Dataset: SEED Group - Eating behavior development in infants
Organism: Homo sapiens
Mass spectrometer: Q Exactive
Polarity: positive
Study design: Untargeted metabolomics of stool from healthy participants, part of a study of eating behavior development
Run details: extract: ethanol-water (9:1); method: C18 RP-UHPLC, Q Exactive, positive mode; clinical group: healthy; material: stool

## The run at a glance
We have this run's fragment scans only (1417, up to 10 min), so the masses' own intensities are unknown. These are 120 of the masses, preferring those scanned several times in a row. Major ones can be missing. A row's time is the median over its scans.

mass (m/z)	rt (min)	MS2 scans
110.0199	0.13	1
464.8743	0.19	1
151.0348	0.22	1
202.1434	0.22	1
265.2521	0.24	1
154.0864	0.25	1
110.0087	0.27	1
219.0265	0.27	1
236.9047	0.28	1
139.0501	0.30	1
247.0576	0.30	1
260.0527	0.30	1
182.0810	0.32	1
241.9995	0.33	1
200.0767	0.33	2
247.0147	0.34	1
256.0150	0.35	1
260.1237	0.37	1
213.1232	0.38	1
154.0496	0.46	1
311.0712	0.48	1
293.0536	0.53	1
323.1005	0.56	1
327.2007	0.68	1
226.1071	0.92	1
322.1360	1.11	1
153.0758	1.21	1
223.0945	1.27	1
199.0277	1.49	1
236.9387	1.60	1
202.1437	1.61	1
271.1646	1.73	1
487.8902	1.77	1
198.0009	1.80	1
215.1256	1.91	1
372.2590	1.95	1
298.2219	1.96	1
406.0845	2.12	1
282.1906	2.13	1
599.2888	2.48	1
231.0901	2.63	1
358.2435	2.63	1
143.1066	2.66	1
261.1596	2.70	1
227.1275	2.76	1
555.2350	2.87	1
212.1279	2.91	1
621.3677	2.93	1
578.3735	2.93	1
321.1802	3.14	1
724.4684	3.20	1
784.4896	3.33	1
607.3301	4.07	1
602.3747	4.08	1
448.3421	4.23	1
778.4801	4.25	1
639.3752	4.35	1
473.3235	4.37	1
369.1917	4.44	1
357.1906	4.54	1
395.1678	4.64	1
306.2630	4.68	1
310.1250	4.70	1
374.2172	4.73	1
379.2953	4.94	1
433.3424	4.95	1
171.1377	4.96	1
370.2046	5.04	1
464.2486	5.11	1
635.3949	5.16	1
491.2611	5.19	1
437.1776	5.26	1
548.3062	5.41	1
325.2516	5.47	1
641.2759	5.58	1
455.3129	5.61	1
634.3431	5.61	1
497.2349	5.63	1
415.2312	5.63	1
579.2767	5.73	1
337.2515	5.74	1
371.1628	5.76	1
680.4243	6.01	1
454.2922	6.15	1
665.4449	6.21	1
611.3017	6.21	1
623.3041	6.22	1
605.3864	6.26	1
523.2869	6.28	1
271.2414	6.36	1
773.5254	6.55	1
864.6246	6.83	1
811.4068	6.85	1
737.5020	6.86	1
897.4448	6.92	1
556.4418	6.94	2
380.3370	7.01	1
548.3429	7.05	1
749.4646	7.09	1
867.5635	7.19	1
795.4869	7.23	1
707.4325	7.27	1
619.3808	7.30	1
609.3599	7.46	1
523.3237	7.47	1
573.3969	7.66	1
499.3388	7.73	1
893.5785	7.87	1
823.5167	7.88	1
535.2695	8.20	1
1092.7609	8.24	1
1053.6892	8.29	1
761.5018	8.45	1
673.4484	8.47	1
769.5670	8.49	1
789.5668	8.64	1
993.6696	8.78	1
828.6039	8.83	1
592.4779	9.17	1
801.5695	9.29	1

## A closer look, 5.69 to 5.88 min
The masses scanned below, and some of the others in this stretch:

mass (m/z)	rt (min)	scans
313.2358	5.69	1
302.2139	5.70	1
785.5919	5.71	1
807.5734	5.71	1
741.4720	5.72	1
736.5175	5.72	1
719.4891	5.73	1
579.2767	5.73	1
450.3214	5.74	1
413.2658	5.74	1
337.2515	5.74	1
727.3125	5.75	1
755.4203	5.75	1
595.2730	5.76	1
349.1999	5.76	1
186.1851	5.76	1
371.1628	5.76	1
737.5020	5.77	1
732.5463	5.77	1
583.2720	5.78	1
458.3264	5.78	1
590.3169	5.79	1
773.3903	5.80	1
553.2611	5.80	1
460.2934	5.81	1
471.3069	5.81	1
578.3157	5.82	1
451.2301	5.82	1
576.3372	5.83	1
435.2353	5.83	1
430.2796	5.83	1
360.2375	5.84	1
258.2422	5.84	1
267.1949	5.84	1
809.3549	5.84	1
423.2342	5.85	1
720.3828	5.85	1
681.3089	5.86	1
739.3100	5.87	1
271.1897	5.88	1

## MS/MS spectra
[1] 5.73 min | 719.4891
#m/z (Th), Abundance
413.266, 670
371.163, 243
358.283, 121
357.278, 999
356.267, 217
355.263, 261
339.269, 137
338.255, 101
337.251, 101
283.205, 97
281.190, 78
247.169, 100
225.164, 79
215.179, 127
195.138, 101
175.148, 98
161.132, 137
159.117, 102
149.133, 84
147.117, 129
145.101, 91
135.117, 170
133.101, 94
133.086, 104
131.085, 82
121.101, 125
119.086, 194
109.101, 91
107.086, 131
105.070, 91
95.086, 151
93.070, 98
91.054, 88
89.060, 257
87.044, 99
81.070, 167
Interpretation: Small ions: 161.132 C12H17+, 159.117 C12H15+, 149.133 C11H17+, 147.117 C11H15+, 145.101 C11H13+, 135.117 C10H15+, 131.085 C10H11+, 121.101 C9H13+, 119.086 C9H11+, 109.101 C8H13+, 107.086 C8H11+, 105.070 C8H9+, 95.086 C7H11+, 93.070 C7H9+, 91.054 C7H7+, 89.060 C4H9O2+, 87.044 C4H7O2+, 81.070 C6H9+. No formula scored well. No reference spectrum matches.

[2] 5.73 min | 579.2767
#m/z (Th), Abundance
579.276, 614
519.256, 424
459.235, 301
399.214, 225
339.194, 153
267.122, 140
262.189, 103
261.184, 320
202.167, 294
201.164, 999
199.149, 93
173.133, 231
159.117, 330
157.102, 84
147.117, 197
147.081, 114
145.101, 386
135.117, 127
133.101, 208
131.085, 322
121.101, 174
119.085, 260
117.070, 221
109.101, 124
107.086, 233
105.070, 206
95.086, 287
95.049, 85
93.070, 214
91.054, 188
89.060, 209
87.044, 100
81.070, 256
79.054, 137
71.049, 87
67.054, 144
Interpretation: Best ion formula, uncertain: C28H44NaO11+.
Fragment ions: 67.054: C5H7+; 71.049: C4H7O+; 79.054: C6H7+; 81.070: C6H9+; 87.044: C4H7O2+; 89.060: C4H9O2+; 91.054: C7H7+; 93.070: C7H9+; 95.049: C6H7O+; 95.086: C7H11+; 105.070: C8H9+; 107.086: C8H11+; 109.101: C8H13+; 117.070: C9H9+; 119.085: C9H11+; 121.101: C9H13+; 131.085: C10H11+; 135.117: C10H15+; 145.101: C11H13+; 147.081: C10H11O+; 147.117: C11H15+; 157.102: C12H13+; 159.117: C12H15+; 173.133: C13H17+; 199.149: C15H19+; 201.164: C15H21+; 261.184: C17H25O2+; 267.122: C14H19O5+; 339.194: C20H28NaO3+; 399.214: C22H32NaO5+; 459.235: C24H36NaO7+; 519.256: C26H40NaO9+ (loss of C2H4O2); 579.276: C28H44NaO11+ (precursor)

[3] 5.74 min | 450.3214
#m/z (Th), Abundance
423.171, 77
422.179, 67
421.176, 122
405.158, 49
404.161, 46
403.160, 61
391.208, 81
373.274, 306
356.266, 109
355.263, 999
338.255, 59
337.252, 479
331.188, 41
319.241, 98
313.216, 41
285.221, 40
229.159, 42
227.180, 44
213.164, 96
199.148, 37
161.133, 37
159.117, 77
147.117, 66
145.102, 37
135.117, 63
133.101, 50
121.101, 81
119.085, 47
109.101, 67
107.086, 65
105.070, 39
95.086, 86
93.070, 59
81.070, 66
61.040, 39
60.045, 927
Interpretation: Best ion formula, uncertain: C26H44NO5+.
Fragment ions: 81.070: C6H9+; 93.070: C7H9+; 95.086: C7H11+; 107.086: C8H11+; 109.101: C8H13+; 119.085: C9H11+; 121.101: C9H13+; 135.117: C10H15+; 147.117: C11H15+; 159.117: C12H15+; 213.164: C16H21+; 227.180: C17H23+; 229.159: C16H21O+; 319.241: C24H31+; 337.252: C24H33O+; 355.263: C24H35O2+; 373.274: C24H37O3+ (loss of C2H7NO2)

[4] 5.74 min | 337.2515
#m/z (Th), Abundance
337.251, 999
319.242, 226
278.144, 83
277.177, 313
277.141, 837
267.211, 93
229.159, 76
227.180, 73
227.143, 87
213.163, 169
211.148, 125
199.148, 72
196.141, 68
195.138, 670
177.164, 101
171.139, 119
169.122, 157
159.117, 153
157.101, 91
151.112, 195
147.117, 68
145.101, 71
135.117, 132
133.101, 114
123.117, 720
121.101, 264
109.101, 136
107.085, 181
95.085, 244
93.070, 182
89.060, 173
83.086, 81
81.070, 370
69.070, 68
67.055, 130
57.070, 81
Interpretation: Best ion formula, uncertain: C24H33O+. This ion alone may not settle the call.
Fragment ions: 57.070: C4H9+; 67.055: C5H7+; 69.070: C5H9+; 81.070: C6H9+; 83.086: C6H11+; 93.070: C7H9+; 95.085: C7H11+; 107.085: C8H11+; 109.101: C8H13+; 121.101: C9H13+; 123.117: C9H15+; 135.117: C10H15+; 145.101: C11H13+; 147.117: C11H15+; 151.112: C10H15O+; 157.101: C12H13+; 159.117: C12H15+; 177.164: C13H21+; 199.148: C15H19+; 211.148: C16H19+; 213.163: C16H21+; 227.143: C16H19O+; 227.180: C17H23+; 229.159: C16H21O+; 267.211: C20H27+ (loss of C4H6O); 319.242: C24H31+ (loss of H2O); 337.251: C24H33O+ (precursor)

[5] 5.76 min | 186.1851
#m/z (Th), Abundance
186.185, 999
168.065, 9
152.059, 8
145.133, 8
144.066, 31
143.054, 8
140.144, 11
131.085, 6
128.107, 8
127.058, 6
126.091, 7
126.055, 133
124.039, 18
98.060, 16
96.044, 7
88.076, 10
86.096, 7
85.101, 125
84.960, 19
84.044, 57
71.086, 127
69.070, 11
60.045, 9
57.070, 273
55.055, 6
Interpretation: Ion formula C11H24NO+; adduct and structure open.
Fragment ions: 57.070: C4H9+; 69.070: C5H9+; 71.086: C5H11+; 85.101: C6H13+; 186.185: C11H24NO+ (precursor)

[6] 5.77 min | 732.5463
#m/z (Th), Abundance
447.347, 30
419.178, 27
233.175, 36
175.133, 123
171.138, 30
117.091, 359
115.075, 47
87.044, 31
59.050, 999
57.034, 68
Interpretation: PPG (12), CC(O)COC(C)COC(C)COC(C)COC(C)COC(C)COC(C)COC(C)COC(C)COC(C)COC(C)COC(C)CO; C36H74O13, [M+NH4]+. No standard was run.
Possible structures for C36H74O13 [M+NH4]+ (probability): PPG (12), CC(O)COC(C)COC(C)COC(C)COC(C)COC(C)COC(C)COC(C)COC(C)COC(C)COC(C)COC(C)CO 95%; other 5%
Fragment ions: 57.034: C3H5O+; 59.050: C3H7O+; 115.075: C6H11O2+; 117.091: C6H13O2+; 175.133: C9H19O3+

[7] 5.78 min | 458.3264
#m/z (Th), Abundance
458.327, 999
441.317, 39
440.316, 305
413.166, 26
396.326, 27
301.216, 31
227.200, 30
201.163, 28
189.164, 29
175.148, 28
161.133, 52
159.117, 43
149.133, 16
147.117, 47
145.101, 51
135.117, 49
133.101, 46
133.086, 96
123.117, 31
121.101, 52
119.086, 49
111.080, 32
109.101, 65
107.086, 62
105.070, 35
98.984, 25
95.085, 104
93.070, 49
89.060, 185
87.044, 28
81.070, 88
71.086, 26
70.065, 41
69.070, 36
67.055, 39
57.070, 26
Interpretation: Ion formula C28H44NO4+; adduct and structure open.
Fragment ions: 57.070: C4H9+; 67.055: C5H7+; 69.070: C5H9+; 70.065: C4H8N+; 71.086: C5H11+; 81.070: C6H9+; 87.044: C4H7O2+; 93.070: C7H9+; 95.085: C7H11+; 105.070: C8H9+; 107.086: C8H11+; 109.101: C8H13+; 111.080: C7H11O+; 119.086: C9H11+; 121.101: C9H13+; 123.117: C9H15+; 135.117: C10H15+; 145.101: C11H13+; 147.117: C11H15+; 149.133: C11H17+; 159.117: C12H15+; 161.133: C12H17+; 175.148: C13H19+; 189.164: C14H21+; 201.163: C15H21+; 227.200: C14H27O2+; 301.216: C20H29O2+; 396.326: C27H42NO+ (loss of CH2O3); 440.316: C28H42NO3+ (loss of H2O); 458.327: C28H44NO4+ (precursor)

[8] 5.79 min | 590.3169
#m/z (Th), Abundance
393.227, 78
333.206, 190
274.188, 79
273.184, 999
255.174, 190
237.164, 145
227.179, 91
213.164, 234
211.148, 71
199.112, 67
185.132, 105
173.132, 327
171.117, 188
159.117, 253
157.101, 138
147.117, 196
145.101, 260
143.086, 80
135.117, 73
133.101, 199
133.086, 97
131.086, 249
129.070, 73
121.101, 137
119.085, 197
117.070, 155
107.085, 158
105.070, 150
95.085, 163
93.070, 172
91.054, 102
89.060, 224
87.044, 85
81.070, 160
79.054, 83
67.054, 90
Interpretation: C28H48NO12+; most likely C28H44O12 as [M+NH4]+. No structure assigned.
Fragment ions: 67.054: C5H7+; 79.054: C6H7+; 81.070: C6H9+; 87.044: C4H7O2+; 89.060: C4H9O2+; 91.054: C7H7+; 93.070: C7H9+; 95.085: C7H11+; 105.070: C8H9+; 107.085: C8H11+; 117.070: C9H9+; 119.085: C9H11+; 121.101: C9H13+; 129.070: C10H9+; 131.086: C10H11+; 135.117: C10H15+; 143.086: C11H11+; 145.101: C11H13+; 147.117: C11H15+; 157.101: C12H13+; 159.117: C12H15+; 171.117: C13H15+; 173.132: C13H17+; 185.132: C14H17+; 199.112: C14H15O+; 211.148: C16H19+; 213.164: C16H21+; 227.179: C17H23+; 237.164: C18H21+; 255.174: C18H23O+; 273.184: C18H25O2+; 333.206: C20H29O4+; 393.227: C22H33O6+

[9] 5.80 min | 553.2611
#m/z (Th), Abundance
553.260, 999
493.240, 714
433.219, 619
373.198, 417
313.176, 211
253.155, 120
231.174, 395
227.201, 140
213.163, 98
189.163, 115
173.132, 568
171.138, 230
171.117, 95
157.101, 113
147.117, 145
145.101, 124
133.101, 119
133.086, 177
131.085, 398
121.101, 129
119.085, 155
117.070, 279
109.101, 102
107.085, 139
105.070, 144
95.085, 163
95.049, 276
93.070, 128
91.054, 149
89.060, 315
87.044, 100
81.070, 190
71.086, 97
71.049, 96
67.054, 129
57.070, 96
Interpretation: C26H42NaO11+; most likely C26H42O11 as [M+Na]+. No structure assigned.
Fragment ions: 57.070: C4H9+; 67.054: C5H7+; 71.049: C4H7O+; 71.086: C5H11+; 81.070: C6H9+; 87.044: C4H7O2+; 89.060: C4H9O2+; 91.054: C7H7+; 93.070: C7H9+; 95.049: C6H7O+; 95.085: C7H11+; 105.070: C8H9+; 107.085: C8H11+; 109.101: C8H13+; 117.070: C9H9+; 119.085: C9H11+; 121.101: C9H13+; 131.085: C10H11+; 145.101: C11H13+; 147.117: C11H15+; 157.101: C12H13+; 171.117: C13H15+; 171.138: C10H19O2+; 173.132: C13H17+; 189.163: C14H21+; 213.163: C16H21+; 227.201: C14H27O2+; 231.174: C16H23O+; 253.155: C16H22NaO+; 313.176: C18H26NaO3+; 373.198: C20H30NaO5+; 433.219: C22H34NaO7+; 493.240: C24H38NaO9+ (loss of C2H4O2); 553.260: C26H42NaO11+ (precursor)

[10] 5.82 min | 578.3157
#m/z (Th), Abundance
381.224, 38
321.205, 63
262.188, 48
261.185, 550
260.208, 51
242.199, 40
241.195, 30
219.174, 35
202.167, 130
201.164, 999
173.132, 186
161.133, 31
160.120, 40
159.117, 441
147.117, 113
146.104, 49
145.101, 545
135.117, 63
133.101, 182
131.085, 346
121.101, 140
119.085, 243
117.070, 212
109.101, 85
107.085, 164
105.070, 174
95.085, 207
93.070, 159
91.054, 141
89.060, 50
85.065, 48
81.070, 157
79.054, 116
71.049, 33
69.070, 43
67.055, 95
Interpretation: C27H48NO12+; most likely C27H44O12 as [M+NH4]+. No structure assigned.
Fragment ions: 67.055: C5H7+; 69.070: C5H9+; 79.054: C6H7+; 81.070: C6H9+; 85.065: C5H9O+; 89.060: C4H9O2+; 91.054: C7H7+; 93.070: C7H9+; 95.085: C7H11+; 105.070: C8H9+; 107.085: C8H11+; 109.101: C8H13+; 117.070: C9H9+; 119.085: C9H11+; 121.101: C9H13+; 131.085: C10H11+; 135.117: C10H15+; 145.101: C11H13+; 147.117: C11H15+; 159.117: C12H15+; 173.132: C13H17+; 201.164: C15H21+; 261.185: C17H25O2+; 321.205: C19H29O4+

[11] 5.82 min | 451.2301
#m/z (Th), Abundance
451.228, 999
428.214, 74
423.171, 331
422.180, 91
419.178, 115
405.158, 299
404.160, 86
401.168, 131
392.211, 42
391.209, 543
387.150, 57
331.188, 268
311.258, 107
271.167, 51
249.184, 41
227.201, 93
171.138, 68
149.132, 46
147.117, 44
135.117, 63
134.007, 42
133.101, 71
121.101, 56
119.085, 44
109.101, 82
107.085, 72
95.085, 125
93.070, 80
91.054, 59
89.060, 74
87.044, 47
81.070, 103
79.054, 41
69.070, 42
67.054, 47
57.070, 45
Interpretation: C22H36NaO8+; most likely C22H36O8 as [M+Na]+. No structure assigned.
Possible structures for C22H36O8 [M+Na]+ (probability): CCCCCCC(OC(C)=O)C1CCC2C(OC(C)=O)CCC(OC(C)=O)C2(O)O1 11%; other 89%
Fragment ions: 57.070: C4H9+; 67.054: C5H7+; 69.070: C5H9+; 79.054: C6H7+; 81.070: C6H9+; 87.044: C4H7O2+; 89.060: C4H9O2+; 91.054: C7H7+; 93.070: C7H9+; 95.085: C7H11+; 107.085: C8H11+; 109.101: C8H13+; 119.085: C9H11+; 121.101: C9H13+; 135.117: C10H15+; 147.117: C11H15+; 149.132: C11H17+; 171.138: C10H19O2+; 227.201: C14H27O2+; 249.184: C16H25O2+; 271.167: C16H24NaO2+; 311.258: C19H35O3+; 331.188: C18H28NaO4+; 391.209: C20H32NaO6+ (loss of C2H4O2); 451.228: C22H36NaO8+ (precursor)

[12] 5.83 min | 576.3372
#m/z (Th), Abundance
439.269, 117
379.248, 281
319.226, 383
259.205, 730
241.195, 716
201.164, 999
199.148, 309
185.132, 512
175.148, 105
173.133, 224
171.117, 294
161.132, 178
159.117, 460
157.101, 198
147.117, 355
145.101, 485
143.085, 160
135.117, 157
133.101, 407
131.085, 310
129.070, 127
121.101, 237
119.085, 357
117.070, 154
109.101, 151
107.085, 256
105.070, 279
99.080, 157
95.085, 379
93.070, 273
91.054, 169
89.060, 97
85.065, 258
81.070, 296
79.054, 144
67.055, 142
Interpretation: Level 3: related to the [M+NH4]+ ion of a known compound, C=C1C(OC2OC(CO)C(O)C(O)C2O)CC2C(C)(C)C(O)CCC2(C)C1CCC(C)=CCOC(=O)CC(=O)O, with -C (-12.0000 Da). That gives C28H46O11 ([M+NH4]+). The link is tentative.
Fragment ions: 67.055: C5H7+; 79.054: C6H7+; 81.070: C6H9+; 91.054: C7H7+; 93.070: C7H9+; 95.085: C7H11+; 105.070: C8H9+; 107.085: C8H11+; 109.101: C8H13+; 117.070: C9H9+; 119.085: C9H11+; 121.101: C9H13+; 129.070: C10H9+; 131.085: C10H11+; 135.117: C10H15+; 143.085: C11H11+; 145.101: C11H13+; 147.117: C11H15+; 157.101: C12H13+; 159.117: C12H15+; 161.132: C12H17+; 171.117: C13H15+; 173.133: C13H17+; 175.148: C13H19+; 185.132: C14H17+; 199.148: C15H19+; 201.164: C15H21+; 241.195: C18H25+

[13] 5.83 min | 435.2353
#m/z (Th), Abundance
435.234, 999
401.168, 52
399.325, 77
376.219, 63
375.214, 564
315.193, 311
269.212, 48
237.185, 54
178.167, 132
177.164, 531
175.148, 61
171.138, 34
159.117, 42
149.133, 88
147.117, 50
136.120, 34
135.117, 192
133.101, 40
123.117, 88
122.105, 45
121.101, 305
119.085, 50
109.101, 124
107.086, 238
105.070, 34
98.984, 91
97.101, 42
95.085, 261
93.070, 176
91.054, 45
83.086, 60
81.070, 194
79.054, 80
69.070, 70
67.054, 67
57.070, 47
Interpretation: C22H36NaO7+; most likely C22H36O7 as [M+Na]+. No structure assigned.
Fragment ions: 57.070: C4H9+; 67.054: C5H7+; 69.070: C5H9+; 79.054: C6H7+; 81.070: C6H9+; 83.086: C6H11+; 91.054: C7H7+; 93.070: C7H9+; 95.085: C7H11+; 97.101: C7H13+; 105.070: C8H9+; 107.086: C8H11+; 109.101: C8H13+; 119.085: C9H11+; 121.101: C9H13+; 123.117: C9H15+; 135.117: C10H15+; 147.117: C11H15+; 149.133: C11H17+; 159.117: C12H15+; 171.138: C10H19O2+; 175.148: C13H19+; 177.164: C13H21+; 237.185: C15H25O2+; 269.212: C16H29O3+; 315.193: C18H28NaO3+; 375.214: C20H32NaO5+ (loss of C2H4O2); 435.234: C22H36NaO7+ (precursor)

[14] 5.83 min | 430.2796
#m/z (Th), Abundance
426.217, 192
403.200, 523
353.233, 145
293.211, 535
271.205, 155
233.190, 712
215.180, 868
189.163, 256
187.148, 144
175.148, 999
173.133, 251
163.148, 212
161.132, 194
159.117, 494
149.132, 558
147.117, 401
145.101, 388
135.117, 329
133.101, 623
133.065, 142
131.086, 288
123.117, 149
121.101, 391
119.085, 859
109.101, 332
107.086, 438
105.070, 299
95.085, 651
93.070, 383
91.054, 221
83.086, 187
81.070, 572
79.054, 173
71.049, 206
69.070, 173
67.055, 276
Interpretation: Comes out with scan 13, and together they fit one molecule, C22H36O7, as [M+Na]+ there and [M+NH4]+ here. That would make the ion C22H40NO7+.
Fragment ions: 67.055: C5H7+; 69.070: C5H9+; 79.054: C6H7+; 81.070: C6H9+; 83.086: C6H11+; 91.054: C7H7+; 93.070: C7H9+; 95.085: C7H11+; 105.070: C8H9+; 107.086: C8H11+; 109.101: C8H13+; 119.085: C9H11+; 121.101: C9H13+; 123.117: C9H15+; 131.086: C10H11+; 133.065: C9H9O+; 135.117: C10H15+; 145.101: C11H13+; 147.117: C11H15+; 149.132: C11H17+; 159.117: C12H15+; 161.132: C12H17+; 163.148: C12H19+; 173.133: C13H17+; 175.148: C13H19+; 187.148: C14H19+; 189.163: C14H21+; 215.180: C16H23+

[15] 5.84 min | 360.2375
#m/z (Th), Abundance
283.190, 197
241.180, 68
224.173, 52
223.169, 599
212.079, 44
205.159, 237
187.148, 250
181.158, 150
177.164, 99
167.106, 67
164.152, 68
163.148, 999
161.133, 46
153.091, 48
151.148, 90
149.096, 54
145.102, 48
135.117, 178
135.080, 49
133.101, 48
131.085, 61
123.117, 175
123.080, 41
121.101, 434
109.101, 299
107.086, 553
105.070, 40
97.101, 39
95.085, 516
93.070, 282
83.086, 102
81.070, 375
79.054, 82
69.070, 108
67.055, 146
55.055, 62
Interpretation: Ion formula C18H34NO6+; adduct and structure open.
Fragment ions: 55.055: C4H7+; 67.055: C5H7+; 69.070: C5H9+; 79.054: C6H7+; 81.070: C6H9+; 83.086: C6H11+; 93.070: C7H9+; 95.085: C7H11+; 107.086: C8H11+; 109.101: C8H13+; 121.101: C9H13+; 123.080: C8H11O+; 123.117: C9H15+; 131.085: C10H11+; 135.080: C9H11O+; 135.117: C10H15+; 145.102: C11H13+; 149.096: C10H13O+; 151.148: C11H19+; 153.091: C9H13O2+; 161.133: C12H17+; 163.148: C12H19+; 167.106: C10H15O2+; 177.164: C13H21+; 181.158: C12H21O+; 187.148: C14H19+; 223.169: C14H23O2+; 241.180: C14H25O3+; 283.190: C16H27O4+ (loss of C2H7NO2)

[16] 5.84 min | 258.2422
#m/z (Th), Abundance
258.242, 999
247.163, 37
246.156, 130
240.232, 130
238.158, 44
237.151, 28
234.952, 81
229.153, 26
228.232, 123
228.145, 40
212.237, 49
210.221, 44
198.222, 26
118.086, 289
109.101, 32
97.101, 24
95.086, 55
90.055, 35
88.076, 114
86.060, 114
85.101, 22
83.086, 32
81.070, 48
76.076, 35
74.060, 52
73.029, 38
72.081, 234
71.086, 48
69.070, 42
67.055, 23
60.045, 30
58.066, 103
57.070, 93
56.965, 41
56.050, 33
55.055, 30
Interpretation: Ion formula C15H32NO2+; adduct and structure open.
Fragment ions: 55.055: C4H7+; 56.050: C3H6N+; 57.070: C4H9+; 58.066: C3H8N+; 60.045: C2H6NO+; 67.055: C5H7+; 69.070: C5H9+; 71.086: C5H11+; 72.081: C4H10N+; 73.029: C3H5O2+; 74.060: C3H8NO+; 76.076: C3H10NO+; 81.070: C6H9+; 83.086: C6H11+; 85.101: C6H13+; 86.060: C4H8NO+; 88.076: C4H10NO+; 90.055: C3H8NO2+; 95.086: C7H11+; 97.101: C7H13+; 109.101: C8H13+; 118.086: C5H12NO2+; 198.222: C13H28N+ (loss of C2H4O2); 210.221: C14H28N+ (loss of CH4O2); 212.237: C14H30N+ (loss of CH2O2); 228.232: C14H30NO+ (loss of CH2O); 240.232: C15H30NO+ (loss of H2O); 258.242: C15H32NO2+ (precursor)

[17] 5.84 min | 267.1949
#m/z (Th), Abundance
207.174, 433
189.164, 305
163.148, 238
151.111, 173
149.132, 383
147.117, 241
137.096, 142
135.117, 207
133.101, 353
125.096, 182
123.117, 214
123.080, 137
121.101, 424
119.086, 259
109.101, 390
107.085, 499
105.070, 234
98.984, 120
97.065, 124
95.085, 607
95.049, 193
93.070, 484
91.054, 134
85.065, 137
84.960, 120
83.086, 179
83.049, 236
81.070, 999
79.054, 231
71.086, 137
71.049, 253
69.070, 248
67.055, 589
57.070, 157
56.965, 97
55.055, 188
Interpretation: Ion formula C16H27O3+; adduct and structure open.
Fragment ions: 55.055: C4H7+; 57.070: C4H9+; 67.055: C5H7+; 69.070: C5H9+; 71.049: C4H7O+; 71.086: C5H11+; 79.054: C6H7+; 81.070: C6H9+; 83.049: C5H7O+; 83.086: C6H11+; 85.065: C5H9O+; 91.054: C7H7+; 93.070: C7H9+; 95.049: C6H7O+; 95.085: C7H11+; 97.065: C6H9O+; 105.070: C8H9+; 107.085: C8H11+; 109.101: C8H13+; 119.086: C9H11+; 121.101: C9H13+; 123.080: C8H11O+; 123.117: C9H15+; 125.096: C8H13O+; 135.117: C10H15+; 137.096: C9H13O+; 147.117: C11H15+; 149.132: C11H17+; 151.111: C10H15O+; 163.148: C12H19+; 189.164: C14H21+ (loss of C2H6O3); 207.174: C14H23O+ (loss of C2H4O2)

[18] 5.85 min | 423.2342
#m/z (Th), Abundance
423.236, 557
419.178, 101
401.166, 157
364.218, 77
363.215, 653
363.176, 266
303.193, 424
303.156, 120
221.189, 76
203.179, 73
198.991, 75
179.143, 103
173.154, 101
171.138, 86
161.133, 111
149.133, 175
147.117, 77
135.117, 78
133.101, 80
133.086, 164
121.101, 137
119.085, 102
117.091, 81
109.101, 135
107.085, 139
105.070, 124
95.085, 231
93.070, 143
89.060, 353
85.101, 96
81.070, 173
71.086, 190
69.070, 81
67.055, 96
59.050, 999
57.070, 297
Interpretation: C21H36NaO7+; most likely C21H36O7 as [M+Na]+. No structure assigned.
Fragment ions: 57.070: C4H9+; 59.050: C3H7O+; 67.055: C5H7+; 69.070: C5H9+; 71.086: C5H11+; 81.070: C6H9+; 85.101: C6H13+; 89.060: C4H9O2+; 93.070: C7H9+; 95.085: C7H11+; 105.070: C8H9+; 107.085: C8H11+; 109.101: C8H13+; 117.091: C6H13O2+; 119.085: C9H11+; 121.101: C9H13+; 135.117: C10H15+; 147.117: C11H15+; 149.133: C11H17+; 161.133: C12H17+; 171.138: C10H19O2+; 173.154: C10H21O2+; 179.143: C12H19O+; 203.179: C15H23+; 221.189: C15H25O+; 303.156: C16H24NaO4+; 303.193: C17H28NaO3+; 363.176: C18H28NaO6+ (loss of C3H8O); 363.215: C19H32NaO5+ (loss of C2H4O2); 423.236: C21H36NaO7+ (precursor)

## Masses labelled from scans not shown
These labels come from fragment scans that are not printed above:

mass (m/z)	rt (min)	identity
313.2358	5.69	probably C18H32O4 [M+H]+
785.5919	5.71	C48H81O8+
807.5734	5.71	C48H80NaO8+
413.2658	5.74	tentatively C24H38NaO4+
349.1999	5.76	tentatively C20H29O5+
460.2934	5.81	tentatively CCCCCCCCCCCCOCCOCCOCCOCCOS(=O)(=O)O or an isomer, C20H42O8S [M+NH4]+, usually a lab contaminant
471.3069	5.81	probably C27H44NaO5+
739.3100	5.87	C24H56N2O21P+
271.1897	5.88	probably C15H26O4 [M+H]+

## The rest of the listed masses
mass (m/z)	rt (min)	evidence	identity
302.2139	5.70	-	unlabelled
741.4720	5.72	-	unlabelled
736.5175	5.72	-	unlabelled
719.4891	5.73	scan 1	unlabelled
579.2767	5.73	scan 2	tentatively C28H44NaO11+
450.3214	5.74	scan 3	tentatively C26H44NO5+
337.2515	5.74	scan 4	tentatively C24H33O+
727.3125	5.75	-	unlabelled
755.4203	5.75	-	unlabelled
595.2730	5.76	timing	probably [M+Na]+ of the molecule that gives 590.3169 (C28H44O12)
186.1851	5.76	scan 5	C11H24NO+
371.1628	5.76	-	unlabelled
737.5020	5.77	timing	probably [M+Na]+ of the molecule that gives 732.5463 (PPG (12)), usually a lab contaminant
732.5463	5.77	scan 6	PPG (12), C36H74O13 [M+NH4]+, usually a lab contaminant
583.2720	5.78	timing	probably [M+Na]+ of the molecule that gives 578.3157 (C27H44O12)
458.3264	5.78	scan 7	C28H44NO4+
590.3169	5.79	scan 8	probably C28H44O12 [M+NH4]+
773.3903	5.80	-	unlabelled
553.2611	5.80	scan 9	probably C26H42O11 [M+Na]+
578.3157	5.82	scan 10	probably C27H44O12 [M+NH4]+
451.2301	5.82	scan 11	probably C22H36O8 [M+Na]+
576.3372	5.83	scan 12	probably C28H46O11 [M+NH4]+
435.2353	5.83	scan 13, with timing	probably [M+Na]+ of the molecule that gives 430.2796 (C22H36O7)
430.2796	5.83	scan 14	probably C22H36O7 [M+NH4]+
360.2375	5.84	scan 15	C18H34NO6+
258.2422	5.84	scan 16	C15H32NO2+
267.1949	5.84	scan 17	C16H27O3+
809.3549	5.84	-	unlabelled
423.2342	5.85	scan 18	probably C21H36O7 [M+Na]+
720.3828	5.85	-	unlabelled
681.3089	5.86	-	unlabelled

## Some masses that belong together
- At 5.77 min, 2 masses probably come from one molecule, PPG (12) (C36H74O13), usually a lab contaminant: 732.5463 [M+NH4]+ and 737.5020 [M+Na]+.
- At 5.79 min, 2 masses probably come from one molecule, C28H44O12: 590.3169 [M+NH4]+ and 595.2730 [M+Na]+.
- At 5.82 min, 2 masses probably come from one molecule, C27H44O12: 578.3157 [M+NH4]+ and 583.2720 [M+Na]+.
- At 5.83 min, 2 masses probably come from one molecule, C22H36O7: 430.2796 [M+NH4]+ and 435.2353 [M+Na]+.